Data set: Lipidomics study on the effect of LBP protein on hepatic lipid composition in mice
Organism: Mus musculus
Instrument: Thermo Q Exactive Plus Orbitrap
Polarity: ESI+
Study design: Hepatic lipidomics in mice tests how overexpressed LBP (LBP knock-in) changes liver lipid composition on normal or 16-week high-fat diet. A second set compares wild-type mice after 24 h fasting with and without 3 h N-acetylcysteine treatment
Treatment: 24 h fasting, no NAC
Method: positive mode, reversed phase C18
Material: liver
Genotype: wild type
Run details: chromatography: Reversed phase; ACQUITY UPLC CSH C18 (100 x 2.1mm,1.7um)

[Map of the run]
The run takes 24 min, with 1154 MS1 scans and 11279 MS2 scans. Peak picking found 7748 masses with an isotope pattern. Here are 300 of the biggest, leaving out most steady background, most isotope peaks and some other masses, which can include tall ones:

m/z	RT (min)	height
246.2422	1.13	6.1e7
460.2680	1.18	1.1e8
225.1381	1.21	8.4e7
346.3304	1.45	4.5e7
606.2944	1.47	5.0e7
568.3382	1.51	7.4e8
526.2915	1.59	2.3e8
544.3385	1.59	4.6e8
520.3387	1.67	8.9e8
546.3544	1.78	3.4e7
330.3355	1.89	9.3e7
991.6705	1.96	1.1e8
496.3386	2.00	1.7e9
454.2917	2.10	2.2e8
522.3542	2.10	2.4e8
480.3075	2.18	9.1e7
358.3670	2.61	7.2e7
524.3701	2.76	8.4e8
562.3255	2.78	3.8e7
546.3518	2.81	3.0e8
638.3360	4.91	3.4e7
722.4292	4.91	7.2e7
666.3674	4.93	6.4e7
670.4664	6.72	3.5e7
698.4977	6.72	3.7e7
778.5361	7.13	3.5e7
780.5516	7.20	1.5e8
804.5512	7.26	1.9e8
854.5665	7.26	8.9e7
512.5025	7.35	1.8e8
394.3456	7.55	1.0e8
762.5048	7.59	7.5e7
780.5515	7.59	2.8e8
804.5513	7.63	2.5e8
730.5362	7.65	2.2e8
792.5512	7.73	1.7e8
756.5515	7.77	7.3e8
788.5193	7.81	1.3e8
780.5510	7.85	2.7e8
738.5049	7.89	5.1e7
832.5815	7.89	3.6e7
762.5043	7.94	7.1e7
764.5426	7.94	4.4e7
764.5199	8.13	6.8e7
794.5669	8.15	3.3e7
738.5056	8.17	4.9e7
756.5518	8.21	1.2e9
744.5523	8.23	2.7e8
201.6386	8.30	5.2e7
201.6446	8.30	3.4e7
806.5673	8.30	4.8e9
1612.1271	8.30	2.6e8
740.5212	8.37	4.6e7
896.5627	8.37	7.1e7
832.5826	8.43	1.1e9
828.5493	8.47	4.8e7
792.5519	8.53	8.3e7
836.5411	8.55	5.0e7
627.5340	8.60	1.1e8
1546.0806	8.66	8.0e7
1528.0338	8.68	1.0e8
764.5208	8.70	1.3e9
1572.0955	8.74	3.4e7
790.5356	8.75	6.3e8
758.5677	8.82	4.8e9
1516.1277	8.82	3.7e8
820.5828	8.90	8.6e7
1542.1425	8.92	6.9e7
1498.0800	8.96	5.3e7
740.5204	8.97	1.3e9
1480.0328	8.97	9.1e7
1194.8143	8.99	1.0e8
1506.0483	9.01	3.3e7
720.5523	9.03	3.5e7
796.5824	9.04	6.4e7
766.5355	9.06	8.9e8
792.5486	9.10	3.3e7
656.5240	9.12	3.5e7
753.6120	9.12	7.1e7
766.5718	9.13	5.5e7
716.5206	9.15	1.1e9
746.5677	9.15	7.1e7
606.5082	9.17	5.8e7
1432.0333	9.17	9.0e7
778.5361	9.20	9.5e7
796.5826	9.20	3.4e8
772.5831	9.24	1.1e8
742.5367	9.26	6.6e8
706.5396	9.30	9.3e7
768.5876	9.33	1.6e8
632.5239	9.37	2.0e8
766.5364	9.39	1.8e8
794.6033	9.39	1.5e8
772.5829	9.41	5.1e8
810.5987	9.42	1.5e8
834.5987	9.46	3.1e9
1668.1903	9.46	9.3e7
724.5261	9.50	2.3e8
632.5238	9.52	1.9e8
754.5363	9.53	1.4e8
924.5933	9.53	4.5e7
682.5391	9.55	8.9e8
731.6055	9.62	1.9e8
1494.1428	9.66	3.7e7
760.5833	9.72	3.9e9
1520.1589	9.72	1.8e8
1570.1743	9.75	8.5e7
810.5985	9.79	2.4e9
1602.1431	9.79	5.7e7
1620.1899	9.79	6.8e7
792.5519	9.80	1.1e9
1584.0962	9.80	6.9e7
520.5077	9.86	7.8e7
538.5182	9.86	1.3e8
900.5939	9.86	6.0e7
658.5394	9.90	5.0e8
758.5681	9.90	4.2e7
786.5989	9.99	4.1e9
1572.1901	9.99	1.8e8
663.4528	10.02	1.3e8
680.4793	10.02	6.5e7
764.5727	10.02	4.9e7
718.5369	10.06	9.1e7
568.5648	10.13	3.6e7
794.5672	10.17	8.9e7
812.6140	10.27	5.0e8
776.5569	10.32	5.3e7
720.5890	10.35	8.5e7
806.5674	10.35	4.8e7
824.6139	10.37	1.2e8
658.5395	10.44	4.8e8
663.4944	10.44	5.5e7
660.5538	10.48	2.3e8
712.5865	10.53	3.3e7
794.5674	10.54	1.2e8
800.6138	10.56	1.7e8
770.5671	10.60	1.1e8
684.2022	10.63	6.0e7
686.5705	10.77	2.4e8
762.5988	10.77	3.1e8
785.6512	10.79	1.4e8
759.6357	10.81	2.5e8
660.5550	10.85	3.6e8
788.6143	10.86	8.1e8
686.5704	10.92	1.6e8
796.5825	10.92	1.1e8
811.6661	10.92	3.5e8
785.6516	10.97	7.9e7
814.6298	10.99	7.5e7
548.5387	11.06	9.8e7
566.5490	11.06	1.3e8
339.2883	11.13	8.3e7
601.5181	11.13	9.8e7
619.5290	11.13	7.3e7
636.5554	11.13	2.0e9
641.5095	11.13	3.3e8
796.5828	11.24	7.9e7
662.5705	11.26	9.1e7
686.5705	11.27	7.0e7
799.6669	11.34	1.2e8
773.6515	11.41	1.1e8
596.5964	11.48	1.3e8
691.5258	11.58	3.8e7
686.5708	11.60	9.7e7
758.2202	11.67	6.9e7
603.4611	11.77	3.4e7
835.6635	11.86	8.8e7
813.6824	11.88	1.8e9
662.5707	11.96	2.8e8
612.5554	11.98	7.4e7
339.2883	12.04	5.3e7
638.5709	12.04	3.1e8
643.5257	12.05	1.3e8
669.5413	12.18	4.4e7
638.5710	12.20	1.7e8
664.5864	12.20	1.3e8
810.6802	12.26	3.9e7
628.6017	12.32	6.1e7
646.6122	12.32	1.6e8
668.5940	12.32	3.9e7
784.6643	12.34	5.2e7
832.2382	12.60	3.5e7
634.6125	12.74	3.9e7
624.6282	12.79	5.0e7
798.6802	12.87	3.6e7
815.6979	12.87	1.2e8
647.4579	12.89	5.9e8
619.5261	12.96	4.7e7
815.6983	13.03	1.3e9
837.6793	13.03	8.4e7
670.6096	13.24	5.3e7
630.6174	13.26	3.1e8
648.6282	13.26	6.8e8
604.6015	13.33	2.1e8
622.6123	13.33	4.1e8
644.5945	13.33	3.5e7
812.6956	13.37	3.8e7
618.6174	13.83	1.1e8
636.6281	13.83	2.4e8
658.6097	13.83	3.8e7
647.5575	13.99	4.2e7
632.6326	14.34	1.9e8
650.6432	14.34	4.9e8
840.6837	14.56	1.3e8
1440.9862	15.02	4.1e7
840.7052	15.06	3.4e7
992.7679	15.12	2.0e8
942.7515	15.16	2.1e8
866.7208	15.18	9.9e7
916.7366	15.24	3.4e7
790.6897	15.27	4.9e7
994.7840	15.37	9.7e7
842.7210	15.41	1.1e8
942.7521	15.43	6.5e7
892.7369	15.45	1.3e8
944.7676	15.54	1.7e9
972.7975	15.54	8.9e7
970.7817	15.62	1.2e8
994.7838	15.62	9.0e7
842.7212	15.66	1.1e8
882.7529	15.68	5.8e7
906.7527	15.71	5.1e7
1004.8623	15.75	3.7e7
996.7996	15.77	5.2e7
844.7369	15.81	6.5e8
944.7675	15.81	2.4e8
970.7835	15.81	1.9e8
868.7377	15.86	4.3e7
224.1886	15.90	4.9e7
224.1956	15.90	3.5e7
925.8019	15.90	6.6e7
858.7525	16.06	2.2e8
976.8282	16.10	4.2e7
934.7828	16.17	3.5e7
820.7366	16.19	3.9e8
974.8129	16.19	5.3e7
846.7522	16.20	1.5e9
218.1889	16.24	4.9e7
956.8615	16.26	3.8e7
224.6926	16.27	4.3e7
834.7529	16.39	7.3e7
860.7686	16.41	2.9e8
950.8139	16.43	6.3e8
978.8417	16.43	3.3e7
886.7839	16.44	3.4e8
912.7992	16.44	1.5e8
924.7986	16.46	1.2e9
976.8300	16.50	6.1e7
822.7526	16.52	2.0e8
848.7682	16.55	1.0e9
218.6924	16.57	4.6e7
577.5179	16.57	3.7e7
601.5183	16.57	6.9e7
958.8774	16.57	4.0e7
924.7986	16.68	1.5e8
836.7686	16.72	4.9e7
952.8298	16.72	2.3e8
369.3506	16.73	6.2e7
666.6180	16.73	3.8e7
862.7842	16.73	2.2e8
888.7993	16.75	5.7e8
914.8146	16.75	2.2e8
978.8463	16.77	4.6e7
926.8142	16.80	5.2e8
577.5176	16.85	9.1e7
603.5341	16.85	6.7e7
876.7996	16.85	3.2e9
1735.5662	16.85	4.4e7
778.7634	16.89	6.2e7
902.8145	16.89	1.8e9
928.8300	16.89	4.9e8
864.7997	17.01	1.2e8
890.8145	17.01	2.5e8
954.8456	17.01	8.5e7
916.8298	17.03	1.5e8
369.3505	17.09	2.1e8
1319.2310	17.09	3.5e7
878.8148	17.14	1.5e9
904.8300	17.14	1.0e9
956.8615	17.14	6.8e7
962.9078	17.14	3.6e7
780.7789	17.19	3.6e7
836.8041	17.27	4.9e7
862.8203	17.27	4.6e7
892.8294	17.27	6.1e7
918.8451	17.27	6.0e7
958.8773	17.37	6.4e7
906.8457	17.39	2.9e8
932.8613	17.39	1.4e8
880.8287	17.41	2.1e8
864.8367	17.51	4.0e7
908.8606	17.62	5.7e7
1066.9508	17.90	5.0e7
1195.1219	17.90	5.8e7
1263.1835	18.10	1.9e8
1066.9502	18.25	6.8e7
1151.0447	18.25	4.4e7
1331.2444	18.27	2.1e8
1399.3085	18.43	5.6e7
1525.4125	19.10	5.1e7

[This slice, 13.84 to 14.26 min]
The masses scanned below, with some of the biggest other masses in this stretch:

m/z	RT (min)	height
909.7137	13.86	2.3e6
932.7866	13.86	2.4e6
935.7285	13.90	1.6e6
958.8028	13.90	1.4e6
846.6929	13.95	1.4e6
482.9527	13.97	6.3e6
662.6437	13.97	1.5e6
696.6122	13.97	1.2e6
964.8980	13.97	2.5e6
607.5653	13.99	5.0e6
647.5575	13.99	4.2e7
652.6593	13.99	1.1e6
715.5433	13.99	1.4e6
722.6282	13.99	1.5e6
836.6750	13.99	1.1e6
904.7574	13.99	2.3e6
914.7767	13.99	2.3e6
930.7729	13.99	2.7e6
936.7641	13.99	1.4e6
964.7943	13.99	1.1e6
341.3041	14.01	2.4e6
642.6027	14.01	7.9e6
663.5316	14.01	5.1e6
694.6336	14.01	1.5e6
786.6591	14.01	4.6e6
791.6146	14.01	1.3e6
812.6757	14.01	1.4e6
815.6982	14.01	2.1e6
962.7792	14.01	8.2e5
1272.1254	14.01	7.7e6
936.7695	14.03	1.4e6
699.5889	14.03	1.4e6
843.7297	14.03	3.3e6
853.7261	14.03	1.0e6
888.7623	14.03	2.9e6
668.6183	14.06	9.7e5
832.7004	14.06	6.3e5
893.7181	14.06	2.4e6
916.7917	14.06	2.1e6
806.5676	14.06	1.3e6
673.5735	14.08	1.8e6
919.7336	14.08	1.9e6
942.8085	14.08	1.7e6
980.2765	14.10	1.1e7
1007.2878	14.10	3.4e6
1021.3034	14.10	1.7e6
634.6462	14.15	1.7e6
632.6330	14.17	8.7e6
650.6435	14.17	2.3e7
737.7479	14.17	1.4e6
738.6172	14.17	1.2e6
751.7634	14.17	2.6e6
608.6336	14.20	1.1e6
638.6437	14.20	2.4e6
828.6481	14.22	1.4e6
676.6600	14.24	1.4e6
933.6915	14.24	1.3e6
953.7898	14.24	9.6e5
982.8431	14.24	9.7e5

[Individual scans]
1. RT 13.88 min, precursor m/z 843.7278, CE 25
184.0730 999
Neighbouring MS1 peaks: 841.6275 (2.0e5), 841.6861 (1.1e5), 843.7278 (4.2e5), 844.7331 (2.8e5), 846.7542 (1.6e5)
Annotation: The ion is C49H100N2O6P+. Class: Sphingolipids.
Assigned peaks:
  184.0730: C5H15NO4P+

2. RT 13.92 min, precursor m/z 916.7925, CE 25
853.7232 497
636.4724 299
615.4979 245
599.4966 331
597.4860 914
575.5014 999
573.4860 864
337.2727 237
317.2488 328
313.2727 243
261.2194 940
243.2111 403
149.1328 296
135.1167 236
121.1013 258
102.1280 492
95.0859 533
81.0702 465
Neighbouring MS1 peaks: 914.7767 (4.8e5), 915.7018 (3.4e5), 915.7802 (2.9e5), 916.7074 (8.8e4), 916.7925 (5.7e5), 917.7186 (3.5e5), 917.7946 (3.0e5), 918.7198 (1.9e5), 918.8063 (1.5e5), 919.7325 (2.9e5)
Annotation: Fragments with one fitting formula: 149.1328 C11H17+, 135.1167 C10H15+, 121.1013 C9H13+, 102.1280 C6H16N+, 95.0859 C7H11+, 81.0702 C6H9+. No confident formula. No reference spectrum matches.

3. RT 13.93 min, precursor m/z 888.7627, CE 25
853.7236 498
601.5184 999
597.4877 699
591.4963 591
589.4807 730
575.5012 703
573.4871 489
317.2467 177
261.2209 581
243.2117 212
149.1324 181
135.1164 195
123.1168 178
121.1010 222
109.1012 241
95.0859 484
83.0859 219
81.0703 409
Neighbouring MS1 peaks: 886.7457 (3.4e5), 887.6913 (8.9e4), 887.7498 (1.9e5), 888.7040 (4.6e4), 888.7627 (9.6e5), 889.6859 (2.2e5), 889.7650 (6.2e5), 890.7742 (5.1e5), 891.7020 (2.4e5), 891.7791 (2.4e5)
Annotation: Ion C55H102NO7+, likely [M+NH4]+ of C55H98O7; structure open. Class: Glycerolipids.
Assigned peaks:
  81.0703: C6H9+
  83.0859: C6H11+
  95.0859: C7H11+
  109.1012: C8H13+
  121.1010: C9H13+
  123.1168: C9H15+
  135.1164: C10H15+
  149.1324: C11H17+
  243.2117: C18H27+
  261.2209: C18H29O+
  317.2467: C21H33O2+
  573.4871: C37H65O4+
  601.5184: C39H69O4+

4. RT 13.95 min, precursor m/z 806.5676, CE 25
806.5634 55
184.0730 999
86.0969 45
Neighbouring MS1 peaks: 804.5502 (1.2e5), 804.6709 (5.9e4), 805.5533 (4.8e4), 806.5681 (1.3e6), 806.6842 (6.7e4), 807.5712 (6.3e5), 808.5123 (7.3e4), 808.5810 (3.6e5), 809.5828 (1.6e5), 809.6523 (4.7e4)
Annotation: [M+H]+ of PC 38:6, C46H80NO8P.
Assigned peaks:
  86.0969: C5H12N+
  184.0730: C5H15NO4P+
  806.5634: C46H81NO8P+ precursor

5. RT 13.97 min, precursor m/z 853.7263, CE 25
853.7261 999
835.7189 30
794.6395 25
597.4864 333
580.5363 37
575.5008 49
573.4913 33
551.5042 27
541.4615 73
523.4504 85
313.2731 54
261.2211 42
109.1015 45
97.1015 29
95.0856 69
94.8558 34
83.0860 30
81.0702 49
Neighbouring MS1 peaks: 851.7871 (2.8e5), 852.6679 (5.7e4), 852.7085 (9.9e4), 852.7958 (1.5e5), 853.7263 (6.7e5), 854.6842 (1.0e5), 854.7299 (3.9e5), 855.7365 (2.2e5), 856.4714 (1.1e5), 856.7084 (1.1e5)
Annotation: Elutes with scan 3, and the two masses fit one molecule, C55H98O7, as [M+NH4]+ there and [M+H-H2O]+ here. So this ion is probably C55H97O6+.
Assigned peaks:
  81.0702: C6H9+
  83.0860: C6H11+
  95.0856: C7H11+
  97.1015: C7H13+
  109.1015: C8H13+
  261.2211: C18H29O+
  313.2731: C19H37O3+
  523.4504: C36H59O2+
  541.4615: C36H61O3+
  551.5042: C35H67O4+
  573.4913: C37H65O4+
  597.4864: C39H65O4+
  835.7189: C55H95O5+ (H2O lost)
  853.7261: C55H97O6+ precursor

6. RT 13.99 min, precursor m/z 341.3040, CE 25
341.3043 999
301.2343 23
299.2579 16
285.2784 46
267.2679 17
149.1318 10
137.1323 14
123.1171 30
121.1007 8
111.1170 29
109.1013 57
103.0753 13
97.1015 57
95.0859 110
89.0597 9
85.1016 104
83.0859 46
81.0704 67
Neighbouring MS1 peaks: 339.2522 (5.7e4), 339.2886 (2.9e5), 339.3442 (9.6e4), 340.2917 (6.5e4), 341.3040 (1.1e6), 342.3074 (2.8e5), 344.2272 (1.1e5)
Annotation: The ion is C21H41O3+. Class: Glycerolipids. Possibly formed in the source.
Assigned peaks:
  81.0704: C6H9+
  83.0859: C6H11+
  85.1016: C6H13+
  95.0859: C7H11+
  97.1015: C7H13+
  103.0753: C5H11O2+
  109.1013: C8H13+
  111.1170: C8H15+
  121.1007: C9H13+
  123.1171: C9H15+
  137.1323: C10H17+
  149.1318: C11H17+
  267.2679: C18H35O+ (C3H6O2 lost)
  285.2784: C18H37O2+ (C3H4O lost)
  299.2579: C18H35O3+ (C3H6 lost)
  341.3043: C21H41O3+ precursor

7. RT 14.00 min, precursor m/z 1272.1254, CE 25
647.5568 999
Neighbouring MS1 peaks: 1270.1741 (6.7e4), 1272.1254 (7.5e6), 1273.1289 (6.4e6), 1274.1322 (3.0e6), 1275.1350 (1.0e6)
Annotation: Best ion formula, uncertain: C78H152NaO10+. Much of the strong signal is not assigned to this ion.

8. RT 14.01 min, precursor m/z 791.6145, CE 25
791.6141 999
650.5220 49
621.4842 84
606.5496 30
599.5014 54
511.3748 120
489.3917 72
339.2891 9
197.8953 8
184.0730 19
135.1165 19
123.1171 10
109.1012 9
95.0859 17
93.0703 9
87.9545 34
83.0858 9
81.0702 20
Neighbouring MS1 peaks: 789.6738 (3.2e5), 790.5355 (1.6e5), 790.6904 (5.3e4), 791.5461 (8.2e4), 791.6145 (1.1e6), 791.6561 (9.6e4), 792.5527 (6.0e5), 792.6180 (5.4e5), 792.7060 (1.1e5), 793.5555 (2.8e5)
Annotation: Best ion formula, uncertain: C49H84NaO6+.
Assigned peaks:
  81.0702: C6H9+
  83.0858: C6H11+
  93.0703: C7H9+
  95.0859: C7H11+
  109.1012: C8H13+
  123.1171: C9H15+
  135.1165: C10H15+
  489.3917: C29H54NaO4+
  511.3748: C31H52NaO4+
  599.5014: C37H68NaO4+
  621.4842: C39H66NaO4+
  791.6141: C49H84NaO6+ precursor

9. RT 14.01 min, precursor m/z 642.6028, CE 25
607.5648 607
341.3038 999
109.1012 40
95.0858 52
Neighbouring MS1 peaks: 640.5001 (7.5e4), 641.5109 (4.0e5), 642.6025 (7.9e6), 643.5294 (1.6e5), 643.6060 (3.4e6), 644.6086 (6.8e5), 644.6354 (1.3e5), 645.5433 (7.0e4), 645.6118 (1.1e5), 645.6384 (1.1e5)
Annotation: DG 18:0_18:0, C39H76O5, [M+NH4]+; diacylglycerol by its class-specific fragments. The spectrum gives chain length, not branching or attachment site.
Assigned peaks:
  95.0858: C7H11+
  109.1012: C8H13+
  607.5648: C39H75O4+ (H2O + NH3 lost)

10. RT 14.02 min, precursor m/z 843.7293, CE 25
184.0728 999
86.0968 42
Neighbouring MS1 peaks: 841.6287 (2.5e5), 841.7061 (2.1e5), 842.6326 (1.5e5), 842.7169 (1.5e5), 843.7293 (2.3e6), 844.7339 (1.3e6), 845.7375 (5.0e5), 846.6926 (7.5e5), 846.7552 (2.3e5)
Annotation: The ion is C49H100N2O6P+. Class: Sphingolipids.
Assigned peaks:
  86.0968: C5H12N+
  184.0728: C5H15NO4P+

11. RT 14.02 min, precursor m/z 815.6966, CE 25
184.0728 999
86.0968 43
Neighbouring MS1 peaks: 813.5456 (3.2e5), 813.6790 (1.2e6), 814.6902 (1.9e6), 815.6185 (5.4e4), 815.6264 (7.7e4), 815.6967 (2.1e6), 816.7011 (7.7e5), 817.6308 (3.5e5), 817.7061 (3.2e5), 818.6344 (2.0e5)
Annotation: [M+H]+ of SM 42:1;O2, C47H95N2O6P.
Assigned peaks:
  86.0968: C5H12N+
  184.0728: C5H15NO4P+

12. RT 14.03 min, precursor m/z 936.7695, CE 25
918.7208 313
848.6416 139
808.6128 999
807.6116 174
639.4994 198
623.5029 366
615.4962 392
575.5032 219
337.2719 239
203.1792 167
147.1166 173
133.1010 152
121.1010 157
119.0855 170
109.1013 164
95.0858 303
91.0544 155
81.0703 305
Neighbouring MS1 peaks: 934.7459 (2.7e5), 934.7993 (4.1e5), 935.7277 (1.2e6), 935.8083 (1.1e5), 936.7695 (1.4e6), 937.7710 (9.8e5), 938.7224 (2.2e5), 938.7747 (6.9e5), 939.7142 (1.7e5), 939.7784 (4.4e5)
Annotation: Fragments with one fitting formula: 147.1166 C11H15+, 133.1010 C10H13+, 121.1010 C9H13+, 119.0855 C9H11+, 109.1013 C8H13+, 95.0858 C7H11+, 91.0544 C7H7+, 81.0703 C6H9+. Commonly read as 91.0544 (benzyl or tropylium), though other structures fit. No confident formula. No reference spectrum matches.

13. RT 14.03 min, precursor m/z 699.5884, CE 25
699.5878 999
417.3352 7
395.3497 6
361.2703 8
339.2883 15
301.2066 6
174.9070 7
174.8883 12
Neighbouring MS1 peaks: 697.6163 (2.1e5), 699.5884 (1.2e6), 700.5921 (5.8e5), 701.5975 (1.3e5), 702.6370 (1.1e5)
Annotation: Best ion formula, uncertain: C43H80NaO5+.
Assigned peaks:
  361.2703: C21H38NaO3+
  395.3497: C23H48NaO3+
  699.5878: C43H80NaO5+ precursor

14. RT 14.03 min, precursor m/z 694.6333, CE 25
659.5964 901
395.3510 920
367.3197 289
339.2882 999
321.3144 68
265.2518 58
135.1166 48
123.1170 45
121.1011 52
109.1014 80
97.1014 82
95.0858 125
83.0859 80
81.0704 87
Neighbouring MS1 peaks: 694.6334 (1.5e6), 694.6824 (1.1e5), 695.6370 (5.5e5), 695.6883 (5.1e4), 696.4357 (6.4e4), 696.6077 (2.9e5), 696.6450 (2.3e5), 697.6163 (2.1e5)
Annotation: Fragments are those of a diacylglycerol. Mass fits DG 18:1_22:1, C43H80O5, as [M+NH4]+.
Assigned peaks:
  81.0704: C6H9+
  83.0859: C6H11+
  95.0858: C7H11+
  97.1014: C7H13+
  109.1014: C8H13+
  121.1011: C9H13+
  123.1170: C9H15+
  135.1166: C10H15+
  265.2518: C18H33O+
  321.3144: C22H41O+
  367.3197: C23H43O3+
  395.3510: C25H47O3+
  659.5964: C43H79O4+ (H2O + NH3 lost)

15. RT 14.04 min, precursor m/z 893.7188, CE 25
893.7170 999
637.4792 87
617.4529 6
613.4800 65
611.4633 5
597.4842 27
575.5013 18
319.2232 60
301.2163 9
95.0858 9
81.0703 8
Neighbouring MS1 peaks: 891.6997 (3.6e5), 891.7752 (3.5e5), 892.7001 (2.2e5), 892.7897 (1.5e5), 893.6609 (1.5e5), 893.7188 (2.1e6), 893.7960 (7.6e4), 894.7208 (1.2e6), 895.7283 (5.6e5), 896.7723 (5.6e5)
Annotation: Elutes with scan 3, and the two masses fit one molecule, C55H98O7, as [M+NH4]+ there and [M+Na]+ here. The ion is then C55H98NaO7+.
Assigned peaks:
  81.0703: C6H9+
  95.0858: C7H11+
  301.2163: C20H29O2+
  575.5013: C35H68NaO4+
  597.4842: C37H66NaO4+
  611.4633: C37H64NaO5+
  613.4800: C37H66NaO5+
  637.4792: C39H66NaO5+
  893.7170: C55H98NaO7+ precursor

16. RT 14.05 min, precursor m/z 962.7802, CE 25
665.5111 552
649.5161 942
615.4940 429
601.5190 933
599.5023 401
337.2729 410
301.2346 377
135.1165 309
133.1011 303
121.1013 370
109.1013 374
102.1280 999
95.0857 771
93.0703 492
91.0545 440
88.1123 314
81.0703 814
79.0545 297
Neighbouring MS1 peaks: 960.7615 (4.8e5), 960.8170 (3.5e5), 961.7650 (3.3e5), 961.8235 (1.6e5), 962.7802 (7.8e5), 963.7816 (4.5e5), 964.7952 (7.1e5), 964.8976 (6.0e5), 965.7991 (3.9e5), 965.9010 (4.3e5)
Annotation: Formula only (level 4): ion C61H104NO7+; adduct uncertain.
Assigned peaks:
  79.0545: C6H7+
  81.0703: C6H9+
  88.1123: C5H14N+
  91.0545: C7H7+
  93.0703: C7H9+
  95.0857: C7H11+
  102.1280: C6H16N+
  109.1013: C8H13+
  121.1013: C9H13+
  133.1011: C10H13+
  135.1165: C10H15+
  337.2729: C21H37O3+
  599.5023: C39H67O4+
  601.5190: C39H69O4+

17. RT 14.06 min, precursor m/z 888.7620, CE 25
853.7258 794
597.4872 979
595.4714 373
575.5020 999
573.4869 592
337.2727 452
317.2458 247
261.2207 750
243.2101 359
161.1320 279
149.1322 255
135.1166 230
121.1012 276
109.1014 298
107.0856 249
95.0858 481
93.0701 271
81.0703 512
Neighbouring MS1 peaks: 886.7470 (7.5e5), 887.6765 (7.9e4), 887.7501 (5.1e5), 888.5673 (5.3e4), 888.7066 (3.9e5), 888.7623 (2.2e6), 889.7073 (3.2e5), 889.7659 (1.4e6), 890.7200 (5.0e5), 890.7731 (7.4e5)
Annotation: Best ion formula, uncertain: C55H102NO7+.
Assigned peaks:
  81.0703: C6H9+
  93.0701: C7H9+
  95.0858: C7H11+
  107.0856: C8H11+
  109.1014: C8H13+
  121.1012: C9H13+
  135.1166: C10H15+
  149.1322: C11H17+
  161.1320: C12H17+
  243.2101: C18H27+
  261.2207: C18H29O+
  337.2727: C21H37O3+
  573.4869: C37H65O4+
  575.5020: C37H67O4+
  853.7258: C55H97O6+ (H2O + NH3 lost)

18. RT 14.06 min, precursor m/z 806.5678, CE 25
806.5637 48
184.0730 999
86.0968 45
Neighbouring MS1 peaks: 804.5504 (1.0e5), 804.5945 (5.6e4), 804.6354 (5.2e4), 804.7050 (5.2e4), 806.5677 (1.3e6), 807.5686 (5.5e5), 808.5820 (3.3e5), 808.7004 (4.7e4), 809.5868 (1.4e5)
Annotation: [M+H]+ of PC 38:6, C46H80NO8P.
Assigned peaks:
  86.0968: C5H12N+
  184.0730: C5H15NO4P+
  806.5637: C46H81NO8P+ precursor

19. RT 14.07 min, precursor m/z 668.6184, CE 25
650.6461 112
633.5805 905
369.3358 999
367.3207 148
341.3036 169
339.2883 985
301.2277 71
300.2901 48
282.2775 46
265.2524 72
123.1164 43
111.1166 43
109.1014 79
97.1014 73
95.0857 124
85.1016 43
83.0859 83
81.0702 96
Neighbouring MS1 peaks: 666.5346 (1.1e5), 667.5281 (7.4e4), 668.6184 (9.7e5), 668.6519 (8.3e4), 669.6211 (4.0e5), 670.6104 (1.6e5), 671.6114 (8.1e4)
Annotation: [M+NH4]+ of DG 18:1_20:0, C41H78O5 (rule-based lipid annotation).
Assigned peaks:
  81.0702: C6H9+
  83.0859: C6H11+
  85.1016: C6H13+
  95.0857: C7H11+
  97.1014: C7H13+
  109.1014: C8H13+
  111.1166: C8H15+
  123.1164: C9H15+
  265.2524: C18H33O+
  300.2901: C18H38NO2+
  339.2883: C21H39O3+
  367.3207: C23H43O3+
  369.3358: C23H45O3+
  633.5805: C41H77O4+ (H2O + NH3 lost)

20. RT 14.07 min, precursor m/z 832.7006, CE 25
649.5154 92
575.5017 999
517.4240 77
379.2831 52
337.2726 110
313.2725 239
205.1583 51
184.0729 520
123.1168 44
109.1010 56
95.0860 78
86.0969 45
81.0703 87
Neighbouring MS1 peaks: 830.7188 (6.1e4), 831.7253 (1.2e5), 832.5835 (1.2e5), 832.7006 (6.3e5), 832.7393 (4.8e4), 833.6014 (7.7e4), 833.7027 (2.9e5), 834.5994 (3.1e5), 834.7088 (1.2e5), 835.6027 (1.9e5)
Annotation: Fragments with one fitting formula: 109.1010 C8H13+, 95.0860 C7H11+, 81.0703 C6H9+. No confident formula. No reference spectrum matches.

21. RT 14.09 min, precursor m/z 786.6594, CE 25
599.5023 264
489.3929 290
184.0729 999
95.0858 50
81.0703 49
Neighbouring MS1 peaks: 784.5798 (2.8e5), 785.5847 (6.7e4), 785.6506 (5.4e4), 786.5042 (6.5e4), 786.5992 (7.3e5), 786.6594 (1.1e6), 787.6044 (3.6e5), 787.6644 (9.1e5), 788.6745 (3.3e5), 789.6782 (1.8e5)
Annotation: triacylglycerol; TG 46:5; C49H84O6; [M+NH4]+.
Assigned peaks:
  81.0703: C6H9+
  95.0858: C7H11+
  489.3929: C31H53O4+
  599.5023: C39H67O4+

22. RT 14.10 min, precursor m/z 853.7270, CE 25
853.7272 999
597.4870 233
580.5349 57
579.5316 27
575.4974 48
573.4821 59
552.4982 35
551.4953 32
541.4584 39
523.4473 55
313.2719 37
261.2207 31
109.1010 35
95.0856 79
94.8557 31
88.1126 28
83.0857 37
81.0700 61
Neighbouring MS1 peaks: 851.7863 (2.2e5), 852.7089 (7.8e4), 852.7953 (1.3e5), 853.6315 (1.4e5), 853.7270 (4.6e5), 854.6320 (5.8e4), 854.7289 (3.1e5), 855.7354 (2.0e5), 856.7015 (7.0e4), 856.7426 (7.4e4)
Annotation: Appears at about the same time as scan 3, and the two masses fit one molecule, C55H98O7, as [M+NH4]+ there and [M+H-H2O]+ here. From this scan alone: Best ion formula, uncertain: C53H98NaO6+.
Assigned peaks:
  81.0700: C6H9+
  83.0857: C6H11+
  95.0856: C7H11+
  109.1010: C8H13+
  261.2207: C18H29O+
  523.4473: C34H60NaO2+
  541.4584: C34H62NaO3+
  579.5316: C35H72NaO4+
  597.4870: C37H66NaO4+
  853.7272: C53H98NaO6+ precursor

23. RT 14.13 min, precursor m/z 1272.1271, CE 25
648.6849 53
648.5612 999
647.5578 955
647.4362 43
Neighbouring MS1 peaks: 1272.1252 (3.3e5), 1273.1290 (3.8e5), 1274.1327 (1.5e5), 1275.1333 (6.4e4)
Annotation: Appears at about the same time as scan 9, and the two masses fit one molecule, C39H76O5, as [M+NH4]+ there and [2M+Na]+ here. The ion is then C78H152NaO10+.

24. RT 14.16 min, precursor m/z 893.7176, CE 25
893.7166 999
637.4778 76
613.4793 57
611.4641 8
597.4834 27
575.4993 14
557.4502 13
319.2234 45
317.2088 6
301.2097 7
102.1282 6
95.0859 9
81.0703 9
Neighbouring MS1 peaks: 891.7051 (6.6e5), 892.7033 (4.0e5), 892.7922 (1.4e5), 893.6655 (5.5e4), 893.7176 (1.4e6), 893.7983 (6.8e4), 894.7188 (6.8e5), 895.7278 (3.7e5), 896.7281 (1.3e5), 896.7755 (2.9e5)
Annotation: This mass peaks at the same time as that of scan 3, and together they fit one molecule, C55H98O7, as [M+NH4]+ there and [M+Na]+ here. So this ion is probably C55H98NaO7+.
Assigned peaks:
  81.0703: C6H9+
  95.0859: C7H11+
  317.2088: C18H30NaO3+
  319.2234: C18H32NaO3+
  575.4993: C35H68NaO4+
  611.4641: C37H64NaO5+
  613.4793: C37H66NaO5+
  893.7166: C55H98NaO7+ precursor

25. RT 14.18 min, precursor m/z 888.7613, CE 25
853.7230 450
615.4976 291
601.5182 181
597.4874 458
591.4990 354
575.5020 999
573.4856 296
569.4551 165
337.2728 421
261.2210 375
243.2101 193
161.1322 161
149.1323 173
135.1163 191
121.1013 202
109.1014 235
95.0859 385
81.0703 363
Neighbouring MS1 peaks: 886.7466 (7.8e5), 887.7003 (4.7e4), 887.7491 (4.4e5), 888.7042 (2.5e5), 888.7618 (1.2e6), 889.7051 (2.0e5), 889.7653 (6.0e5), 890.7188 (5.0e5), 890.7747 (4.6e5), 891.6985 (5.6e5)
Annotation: Best ion formula, uncertain: C55H102NO7+.
Assigned peaks:
  81.0703: C6H9+
  95.0859: C7H11+
  109.1014: C8H13+
  121.1013: C9H13+
  135.1163: C10H15+
  149.1323: C11H17+
  161.1322: C12H17+
  243.2101: C18H27+
  261.2210: C18H29O+
  337.2728: C21H37O3+
  575.5020: C37H67O4+
  591.4990: C37H67O5+
  601.5182: C39H69O4+
  615.4976: C39H67O5+

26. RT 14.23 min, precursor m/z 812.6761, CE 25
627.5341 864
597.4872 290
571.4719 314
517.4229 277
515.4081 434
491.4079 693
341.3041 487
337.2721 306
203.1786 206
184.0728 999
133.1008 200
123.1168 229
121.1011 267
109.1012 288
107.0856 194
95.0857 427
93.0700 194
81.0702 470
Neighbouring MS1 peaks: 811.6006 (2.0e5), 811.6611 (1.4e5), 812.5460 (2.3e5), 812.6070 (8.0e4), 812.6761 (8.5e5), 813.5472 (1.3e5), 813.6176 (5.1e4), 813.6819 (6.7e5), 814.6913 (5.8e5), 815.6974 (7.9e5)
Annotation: [M+NH4]+ of TG 48:6, C51H86O6 (rule-based lipid annotation).
Assigned peaks:
  81.0702: C6H9+
  93.0700: C7H9+
  95.0857: C7H11+
  107.0856: C8H11+
  109.1012: C8H13+
  121.1011: C9H13+
  123.1168: C9H15+
  133.1008: C10H13+
  341.3041: C21H41O3+
  491.4079: C31H55O4+
  515.4081: C33H55O4+
  571.4719: C37H63O4+
  597.4872: C39H65O4+
  627.5341: C41H71O4+

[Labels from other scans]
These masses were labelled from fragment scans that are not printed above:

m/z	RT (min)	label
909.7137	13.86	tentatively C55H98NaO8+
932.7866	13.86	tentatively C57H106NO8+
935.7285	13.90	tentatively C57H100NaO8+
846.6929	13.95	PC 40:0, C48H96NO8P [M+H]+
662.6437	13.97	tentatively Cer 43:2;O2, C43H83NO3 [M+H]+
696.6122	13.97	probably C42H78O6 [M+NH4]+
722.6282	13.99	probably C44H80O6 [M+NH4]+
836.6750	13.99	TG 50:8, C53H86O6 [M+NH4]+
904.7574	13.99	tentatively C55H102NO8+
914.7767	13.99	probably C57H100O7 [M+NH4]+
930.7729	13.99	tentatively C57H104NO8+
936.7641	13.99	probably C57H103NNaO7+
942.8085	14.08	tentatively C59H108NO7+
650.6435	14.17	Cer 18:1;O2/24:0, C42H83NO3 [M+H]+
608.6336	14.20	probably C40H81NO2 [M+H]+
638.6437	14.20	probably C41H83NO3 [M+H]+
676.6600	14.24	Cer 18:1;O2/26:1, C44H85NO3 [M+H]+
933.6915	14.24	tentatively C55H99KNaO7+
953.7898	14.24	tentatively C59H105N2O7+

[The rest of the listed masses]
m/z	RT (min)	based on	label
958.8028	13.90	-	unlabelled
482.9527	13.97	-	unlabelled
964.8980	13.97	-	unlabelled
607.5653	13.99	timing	probably [M+H-H2O]+ of the molecule that gives 642.6027 (DG 18:0_18:0)
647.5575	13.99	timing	probably [M+Na]+ of the molecule that gives 642.6027 (DG 18:0_18:0)
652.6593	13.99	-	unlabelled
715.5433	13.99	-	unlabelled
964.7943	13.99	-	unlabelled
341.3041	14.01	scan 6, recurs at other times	C21H41O3+ (perhaps background, or a peak's tail)
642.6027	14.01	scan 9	DG 18:0_18:0, C39H76O5 [M+NH4]+
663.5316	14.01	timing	probably [M+K]+ of the molecule that gives 642.6027 (DG 18:0_18:0)
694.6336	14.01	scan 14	DG 18:1_22:1, C43H80O5 [M+NH4]+
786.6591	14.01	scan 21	TG 46:5, C49H84O6 [M+NH4]+
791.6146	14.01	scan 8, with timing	probably [M+Na]+ of the molecule that gives 786.6591 (TG 46:5)
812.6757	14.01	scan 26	TG 48:6, C51H86O6 [M+NH4]+
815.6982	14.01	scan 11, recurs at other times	SM 42:1;O2, C47H95N2O6P [M+H]+ (perhaps background, or a peak's tail)
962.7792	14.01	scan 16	C61H104NO7+
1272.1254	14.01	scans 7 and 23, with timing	probably [2M+Na]+ of the molecule that gives 642.6027 (DG 18:0_18:0)
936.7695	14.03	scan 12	unlabelled
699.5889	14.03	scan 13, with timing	probably [M+Na]+ of the molecule that gives 694.6336 (DG 18:1_22:1)
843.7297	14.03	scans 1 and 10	C49H100N2O6P+
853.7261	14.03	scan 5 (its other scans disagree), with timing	probably [M+H-H2O]+ of the molecule that gives 888.7623 (C55H98O7)
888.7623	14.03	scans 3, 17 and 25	probably C55H98O7 [M+NH4]+
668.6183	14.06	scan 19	DG 18:1_20:0, C41H78O5 [M+NH4]+
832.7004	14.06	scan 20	unlabelled
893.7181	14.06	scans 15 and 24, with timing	probably [M+Na]+ of the molecule that gives 888.7623 (C55H98O7)
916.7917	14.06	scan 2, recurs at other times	unlabelled (perhaps background, or a peak's tail)
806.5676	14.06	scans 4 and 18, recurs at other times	PC 38:6, C46H80NO8P [M+H]+ (perhaps background, or a peak's tail)
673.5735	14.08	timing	probably [M+Na]+ of the molecule that gives 668.6183 (DG 18:1_20:0)
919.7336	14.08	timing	probably [M+Na]+ of the molecule that gives 914.7767 (C57H100O7)
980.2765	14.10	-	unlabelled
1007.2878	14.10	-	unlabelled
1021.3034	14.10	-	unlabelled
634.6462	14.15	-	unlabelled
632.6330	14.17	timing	probably [M+H-H2O]+ of the molecule that gives 650.6435 (Cer 18:1;O2/24:0)
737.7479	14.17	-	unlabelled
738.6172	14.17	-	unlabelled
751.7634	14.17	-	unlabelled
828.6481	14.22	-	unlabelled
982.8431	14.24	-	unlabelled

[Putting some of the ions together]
- At 13.99 min, 2 masses probably come from one molecule, C57H100O7: 914.7767 [M+NH4]+ and 919.7336 [M+Na]+.
- At 14.01 min, 5 masses probably come from one molecule, DG 18:0_18:0 (C39H76O5): 642.6027 [M+NH4]+, 647.5575 [M+Na]+, 663.5316 [M+K]+, 607.5653 [M+H-H2O]+ and 1272.1254 [2M+Na]+.
- At 14.01 min, 2 masses probably come from one molecule, TG 46:5 (C49H84O6): 786.6591 [M+NH4]+ and 791.6146 [M+Na]+.
- At 14.01 min, 2 masses probably come from one molecule, DG 18:1_22:1 (C43H80O5): 694.6336 [M+NH4]+ and 699.5889 [M+Na]+.
- At 14.03 min, 3 masses probably come from one molecule, C55H98O7: 888.7623 [M+NH4]+, 893.7181 [M+Na]+ and 853.7261 [M+H-H2O]+.
- At 14.06 min, 2 masses probably come from one molecule, DG 18:1_20:0 (C41H78O5): 668.6183 [M+NH4]+ and 673.5735 [M+Na]+.
- At 14.17 min, 2 masses probably come from one molecule, Cer 18:1;O2/24:0 (C42H83NO3): 650.6435 [M+H]+ and 632.6330 [M+H-H2O]+.